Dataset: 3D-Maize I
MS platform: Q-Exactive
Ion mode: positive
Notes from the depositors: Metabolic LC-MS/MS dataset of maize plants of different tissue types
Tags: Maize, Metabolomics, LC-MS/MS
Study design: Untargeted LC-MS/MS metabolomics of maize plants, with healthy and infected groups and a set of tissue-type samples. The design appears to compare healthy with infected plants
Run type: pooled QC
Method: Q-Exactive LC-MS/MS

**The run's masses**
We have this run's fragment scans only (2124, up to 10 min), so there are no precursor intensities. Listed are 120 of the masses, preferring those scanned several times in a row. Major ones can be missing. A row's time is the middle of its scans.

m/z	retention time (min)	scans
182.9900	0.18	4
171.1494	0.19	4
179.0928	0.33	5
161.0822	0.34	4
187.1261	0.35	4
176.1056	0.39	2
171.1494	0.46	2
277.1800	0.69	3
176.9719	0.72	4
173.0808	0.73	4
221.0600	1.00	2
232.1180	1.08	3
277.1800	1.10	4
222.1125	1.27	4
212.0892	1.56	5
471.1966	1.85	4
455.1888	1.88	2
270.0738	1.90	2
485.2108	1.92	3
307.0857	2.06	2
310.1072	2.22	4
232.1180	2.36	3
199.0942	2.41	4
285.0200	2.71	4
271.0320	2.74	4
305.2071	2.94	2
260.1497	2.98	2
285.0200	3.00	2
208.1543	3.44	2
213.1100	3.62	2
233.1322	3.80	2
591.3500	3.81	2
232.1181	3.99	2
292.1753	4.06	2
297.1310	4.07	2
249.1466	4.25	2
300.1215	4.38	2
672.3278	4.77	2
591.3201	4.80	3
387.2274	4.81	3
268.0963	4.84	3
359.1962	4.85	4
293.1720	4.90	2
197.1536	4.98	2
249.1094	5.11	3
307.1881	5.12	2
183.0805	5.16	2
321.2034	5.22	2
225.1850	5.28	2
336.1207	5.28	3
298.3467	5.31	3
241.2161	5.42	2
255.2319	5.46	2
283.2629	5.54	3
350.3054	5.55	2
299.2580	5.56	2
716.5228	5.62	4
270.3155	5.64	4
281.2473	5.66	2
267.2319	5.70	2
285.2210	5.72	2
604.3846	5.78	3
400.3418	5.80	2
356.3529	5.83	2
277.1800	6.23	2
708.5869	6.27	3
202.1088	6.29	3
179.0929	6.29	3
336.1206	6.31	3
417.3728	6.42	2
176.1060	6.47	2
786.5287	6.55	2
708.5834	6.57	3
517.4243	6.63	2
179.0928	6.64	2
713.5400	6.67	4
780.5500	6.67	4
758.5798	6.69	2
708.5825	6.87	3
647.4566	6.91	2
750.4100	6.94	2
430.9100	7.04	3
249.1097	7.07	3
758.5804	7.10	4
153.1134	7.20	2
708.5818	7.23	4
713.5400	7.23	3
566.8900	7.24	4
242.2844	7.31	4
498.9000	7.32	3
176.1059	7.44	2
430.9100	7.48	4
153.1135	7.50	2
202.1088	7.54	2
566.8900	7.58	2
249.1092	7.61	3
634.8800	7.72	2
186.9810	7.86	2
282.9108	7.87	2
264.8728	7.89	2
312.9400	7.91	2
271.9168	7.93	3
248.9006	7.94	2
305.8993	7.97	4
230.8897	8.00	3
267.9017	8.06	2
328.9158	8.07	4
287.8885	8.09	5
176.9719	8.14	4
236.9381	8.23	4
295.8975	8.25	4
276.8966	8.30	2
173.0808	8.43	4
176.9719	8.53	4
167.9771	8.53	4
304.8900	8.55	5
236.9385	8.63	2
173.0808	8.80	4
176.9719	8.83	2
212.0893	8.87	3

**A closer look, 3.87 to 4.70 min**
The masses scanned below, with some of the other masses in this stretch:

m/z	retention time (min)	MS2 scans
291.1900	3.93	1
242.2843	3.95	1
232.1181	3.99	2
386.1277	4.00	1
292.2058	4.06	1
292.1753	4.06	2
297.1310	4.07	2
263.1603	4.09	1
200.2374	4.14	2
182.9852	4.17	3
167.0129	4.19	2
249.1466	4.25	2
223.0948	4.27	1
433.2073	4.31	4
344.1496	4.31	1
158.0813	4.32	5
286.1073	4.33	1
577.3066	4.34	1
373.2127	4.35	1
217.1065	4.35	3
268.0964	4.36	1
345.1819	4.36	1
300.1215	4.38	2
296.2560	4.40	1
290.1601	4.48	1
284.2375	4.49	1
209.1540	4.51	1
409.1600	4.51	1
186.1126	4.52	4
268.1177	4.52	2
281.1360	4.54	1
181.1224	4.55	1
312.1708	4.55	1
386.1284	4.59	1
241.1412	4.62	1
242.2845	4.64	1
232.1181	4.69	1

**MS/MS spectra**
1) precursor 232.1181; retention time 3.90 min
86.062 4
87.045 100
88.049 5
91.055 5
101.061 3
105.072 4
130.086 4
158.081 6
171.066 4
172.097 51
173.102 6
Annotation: Tentatively 2-[acetyl(2-acetyloxyethyl)amino]ethyl acetate, CC(=O)OCCN(CCOC(C)=O)C(C)=O (C10H17NO5, [M+H]+).
Annotated peaks:
  87.045 = C4H7O2+
  91.055 = C7H7+
  130.086 = C6H12NO2+
  158.081 = C7H12NO3+ loss of C3H6O2
  171.066 = C8H11O4+ loss of C2H7NO
  172.097 = C8H14NO3+ loss of C2H4O2
Chance of each structure for C10H17NO5 [M+H]+:
  2-[acetyl(2-acetyloxyethyl)amino]ethyl acetate, CC(=O)OCCN(CCOC(C)=O)C(C)=O: 0.52
  none of these: 0.48

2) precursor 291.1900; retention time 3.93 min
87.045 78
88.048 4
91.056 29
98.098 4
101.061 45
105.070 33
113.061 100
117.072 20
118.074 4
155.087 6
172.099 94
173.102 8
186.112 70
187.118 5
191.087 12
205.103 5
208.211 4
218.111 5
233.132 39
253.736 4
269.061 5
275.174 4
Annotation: Low-mass fragments fit 105.070 C8H9+, 87.045 C4H7O2+. Formula: undetermined. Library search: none.

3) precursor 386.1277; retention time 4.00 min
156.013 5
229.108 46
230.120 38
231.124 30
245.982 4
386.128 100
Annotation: C18H20N5O3S+; most likely C18H19N5O3S as [M+H]+. No structure assigned.
Annotated peaks:
  229.108 = C12H13N4O+
  231.124 = C12H15N4O+
  386.128 = precursor
Chance of each structure for C18H19N5O3S [M+H]+:
  Nc1ccc(S(=O)(=O)Nc2nc3ccccc3nc2N2CCOCC2)cc1: 0.30
  none of these: 0.70

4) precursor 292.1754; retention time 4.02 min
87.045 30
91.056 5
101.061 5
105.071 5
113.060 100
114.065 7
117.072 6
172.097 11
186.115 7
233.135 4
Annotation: Tentative composition C13H26NO6+.
Annotated peaks:
  87.045 = C4H7O2+
  113.060 = C6H9O2+
  172.097 = C8H14NO3+

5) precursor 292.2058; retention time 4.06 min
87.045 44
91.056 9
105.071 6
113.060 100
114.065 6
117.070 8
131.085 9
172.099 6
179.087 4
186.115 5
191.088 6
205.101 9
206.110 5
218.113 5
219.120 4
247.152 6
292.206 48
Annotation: Ion formula C21H26N+; adduct and structure open. This scan alone may not settle the call. Some main peaks are unassigned, so the spectrum may be mixed.

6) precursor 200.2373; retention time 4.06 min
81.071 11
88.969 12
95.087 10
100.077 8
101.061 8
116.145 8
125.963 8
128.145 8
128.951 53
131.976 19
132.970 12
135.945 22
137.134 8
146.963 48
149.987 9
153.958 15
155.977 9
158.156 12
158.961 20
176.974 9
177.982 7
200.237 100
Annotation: Tentative composition C13H30N+. Some main peaks are unassigned, so the spectrum may be mixed.

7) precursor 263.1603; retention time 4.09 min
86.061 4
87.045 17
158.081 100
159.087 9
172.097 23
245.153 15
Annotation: Tentative composition C11H23N2O5+.
Annotated peaks:
  86.061 = C4H8NO+
  87.045 = C4H7O2+
  158.081 = C7H12NO3+
  172.097 = C8H14NO3+ loss of C3H9NO2
Chance of each structure:
  NCCOCCOCCNC(=O)CCCC(=O)O as [M+H]+: 0.06
  2-(butanoylamino)-5-ethoxy-5-oxopentanoic acid, CCCC(=O)NC(CCC(=O)OCC)C(=O)O as [M+NH4]+: 0.06
  none of these: 0.88

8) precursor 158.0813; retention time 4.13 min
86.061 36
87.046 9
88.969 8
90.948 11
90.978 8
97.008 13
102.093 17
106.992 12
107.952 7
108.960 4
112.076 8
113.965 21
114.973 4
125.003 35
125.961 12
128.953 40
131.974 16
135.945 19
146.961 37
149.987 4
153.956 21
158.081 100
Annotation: Tentative composition C7H12NO3+. This ion alone may not settle the call. Some main peaks are unassigned, so the spectrum may be mixed.

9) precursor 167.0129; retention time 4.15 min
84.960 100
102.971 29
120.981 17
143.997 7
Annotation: Reads as inorganic or metal-containing ion.

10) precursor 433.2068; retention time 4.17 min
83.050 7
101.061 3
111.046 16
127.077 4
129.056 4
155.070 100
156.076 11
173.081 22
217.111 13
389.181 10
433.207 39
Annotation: Tentative composition C20H33O10+. This ion alone may not settle the call.
Annotated peaks:
  83.050 = C5H7O+
  155.070 = C8H11O3+
  173.081 = C8H13O4+
  389.181 = C18H29O9+ loss of C2H4O
  433.207 = precursor

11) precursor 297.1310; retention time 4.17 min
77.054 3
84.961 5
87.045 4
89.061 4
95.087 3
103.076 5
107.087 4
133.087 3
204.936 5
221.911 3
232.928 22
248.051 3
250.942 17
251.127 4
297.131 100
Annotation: Precursor loses CH2O2 to 251.127. Low-mass fragments fit 103.076 C5H11O2+, 95.087 C7H11+, 87.045 C4H7O2+. Formula: undetermined. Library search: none.

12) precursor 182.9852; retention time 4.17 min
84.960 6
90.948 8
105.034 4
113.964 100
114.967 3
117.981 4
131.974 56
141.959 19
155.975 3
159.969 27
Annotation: Reads as inorganic or metal-containing ion.

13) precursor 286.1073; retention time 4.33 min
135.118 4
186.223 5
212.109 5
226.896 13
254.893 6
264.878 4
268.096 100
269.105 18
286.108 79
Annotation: Ion formula C16H16NO4+; adduct and structure open. This scan alone may not settle the call.

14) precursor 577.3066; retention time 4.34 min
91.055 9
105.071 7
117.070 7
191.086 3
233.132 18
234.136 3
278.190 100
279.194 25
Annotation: Low-mass fragments fit 117.070 C9H9+, 91.055 C7H7+. Formula: undetermined. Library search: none.

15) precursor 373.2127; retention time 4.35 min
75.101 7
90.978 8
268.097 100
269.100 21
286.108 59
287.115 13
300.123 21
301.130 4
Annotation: Formula candidates: C21H29N2O4+ 0.16. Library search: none.

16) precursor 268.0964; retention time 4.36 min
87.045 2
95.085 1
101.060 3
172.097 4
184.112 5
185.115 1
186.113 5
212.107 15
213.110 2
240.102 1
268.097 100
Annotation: Low-mass fragments fit 101.060 C5H9O2+, 87.045 C4H7O2+. Formula: undetermined. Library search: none.

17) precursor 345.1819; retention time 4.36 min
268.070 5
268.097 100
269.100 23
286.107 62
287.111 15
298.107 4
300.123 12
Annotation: Tentative composition C19H25N2O4+.
Annotated peaks:
  268.097 = C16H14NO3+
  286.107 = C16H16NO4+ loss of C3H9N
  300.123 = C17H18NO4+ loss of C2H7N
Chance of each structure for C19H21NO4 [M+NH4]+:
  CCCOC(=O)c1cccc(N2C(=O)C3C4CCC(C4)C3C2=O)c1: 0.12
  CC(C)OC(=O)c1cccc(N2C(=O)C3C4CCC(C4)C3C2=O)c1: 0.08
  CC(C)OC(=O)c1cc2cc3c4c(c2oc1=O)CCCN4CCC3: 0.04
  none of these: 0.76

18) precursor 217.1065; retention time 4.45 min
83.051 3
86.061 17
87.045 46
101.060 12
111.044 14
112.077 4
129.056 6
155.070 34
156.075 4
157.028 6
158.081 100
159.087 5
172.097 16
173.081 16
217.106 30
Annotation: Tentatively Azimexon, CC(C)(N1CC1C#N)N1CC1C(N)=O (C9H14N4O, [M+Na]+). The call may need more than this one scan.
Annotated peaks:
  86.061 = C4H8NO+
  158.081 = C8H11N2Na+•
  173.081 = C7H10N4Na+ loss of C2H4O
  217.106 = precursor
Chance of each structure for C9H14N4O [M+Na]+:
  Azimexon, CC(C)(N1CC1C#N)N1CC1C(N)=O: 0.54
  none of these: 0.46

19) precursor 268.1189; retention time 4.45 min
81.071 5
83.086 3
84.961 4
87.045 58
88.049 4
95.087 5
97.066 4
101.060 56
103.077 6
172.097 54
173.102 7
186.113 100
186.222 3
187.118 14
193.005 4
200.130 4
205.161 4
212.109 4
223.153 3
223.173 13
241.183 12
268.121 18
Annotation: Low-mass fragments fit 101.060 C5H9O2+, 95.087 C7H11+, 87.045 C4H7O2+. Formula candidates: C13H18NO5+ 0.40. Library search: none.

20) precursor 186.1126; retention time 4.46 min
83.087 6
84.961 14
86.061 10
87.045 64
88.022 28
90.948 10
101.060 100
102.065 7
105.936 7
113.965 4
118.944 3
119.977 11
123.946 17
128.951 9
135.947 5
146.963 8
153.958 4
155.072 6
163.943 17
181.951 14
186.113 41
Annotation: Tentative composition C9H16NO3+.
Annotated peaks:
  86.061 = C4H8NO+
  87.045 = C4H7O2+ loss of C5H9NO
  101.060 = C5H9O2+ loss of C4H7NO
  186.113 = precursor

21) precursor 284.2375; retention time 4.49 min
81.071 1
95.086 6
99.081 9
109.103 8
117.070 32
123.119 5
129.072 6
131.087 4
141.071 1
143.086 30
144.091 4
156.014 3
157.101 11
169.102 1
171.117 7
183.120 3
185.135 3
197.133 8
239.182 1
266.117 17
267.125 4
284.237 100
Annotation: Low-mass fragments fit 171.117 C13H15+, 157.101 C12H13+, 143.086 C11H11+, 117.070 C9H9+, 95.086 C7H11+. Formula: undetermined. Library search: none.

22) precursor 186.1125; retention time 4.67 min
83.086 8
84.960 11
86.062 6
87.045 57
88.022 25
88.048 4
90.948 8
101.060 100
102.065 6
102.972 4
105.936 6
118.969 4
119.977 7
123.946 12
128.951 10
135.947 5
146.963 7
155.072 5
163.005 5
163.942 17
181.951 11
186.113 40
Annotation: Tentative composition C9H16NO3+.
Annotated peaks:
  83.086 = C6H11+
  87.045 = C4H7O2+ loss of C5H9NO
  101.060 = C5H9O2+ loss of C4H7NO
  186.113 = precursor

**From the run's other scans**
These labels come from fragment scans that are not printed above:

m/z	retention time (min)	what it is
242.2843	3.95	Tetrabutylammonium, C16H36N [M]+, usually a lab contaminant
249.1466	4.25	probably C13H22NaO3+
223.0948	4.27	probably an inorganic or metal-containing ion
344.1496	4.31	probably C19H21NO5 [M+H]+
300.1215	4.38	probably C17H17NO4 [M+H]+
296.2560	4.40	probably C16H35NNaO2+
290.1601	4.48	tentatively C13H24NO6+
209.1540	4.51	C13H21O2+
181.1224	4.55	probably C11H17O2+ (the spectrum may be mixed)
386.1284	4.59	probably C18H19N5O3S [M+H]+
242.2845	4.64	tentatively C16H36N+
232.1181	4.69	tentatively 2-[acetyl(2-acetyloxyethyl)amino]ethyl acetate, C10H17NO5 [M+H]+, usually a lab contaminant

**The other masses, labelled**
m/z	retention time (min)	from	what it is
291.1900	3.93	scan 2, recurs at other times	unknown (perhaps background, or a peak's tail)
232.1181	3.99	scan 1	tentatively 2-[acetyl(2-acetyloxyethyl)amino]ethyl acetate, C10H17NO5 [M+H]+, usually a lab contaminant
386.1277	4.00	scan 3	probably C18H19N5O3S [M+H]+
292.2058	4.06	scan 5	probably C21H26N+ (the spectrum may be mixed)
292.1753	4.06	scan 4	tentatively C13H26NO6+
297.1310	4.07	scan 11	unknown
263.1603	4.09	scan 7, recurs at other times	tentatively C11H23N2O5+ (perhaps background, or a peak's tail)
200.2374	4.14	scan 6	tentatively C13H30N+ (the spectrum may be mixed)
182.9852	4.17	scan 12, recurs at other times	probably an inorganic or metal-containing ion (perhaps background, or a peak's tail)
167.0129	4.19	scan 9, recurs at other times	probably an inorganic or metal-containing ion (perhaps background, or a peak's tail)
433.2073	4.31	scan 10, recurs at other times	tentatively C20H33O10+ (perhaps background, or a peak's tail)
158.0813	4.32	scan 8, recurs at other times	tentatively C7H12NO3+ (the spectrum may be mixed) (perhaps background, or a peak's tail)
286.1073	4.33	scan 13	probably C16H16NO4+
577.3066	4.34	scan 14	unknown
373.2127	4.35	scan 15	unknown
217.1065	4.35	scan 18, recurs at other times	tentatively Azimexon, C9H14N4O [M+Na]+ (perhaps background, or a peak's tail)
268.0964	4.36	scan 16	unknown
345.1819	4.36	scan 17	tentatively C19H25N2O4+
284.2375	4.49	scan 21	unknown
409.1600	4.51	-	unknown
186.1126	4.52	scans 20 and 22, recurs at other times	tentatively C9H16NO3+ (perhaps background, or a peak's tail)
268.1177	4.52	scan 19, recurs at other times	unknown (perhaps background, or a peak's tail)
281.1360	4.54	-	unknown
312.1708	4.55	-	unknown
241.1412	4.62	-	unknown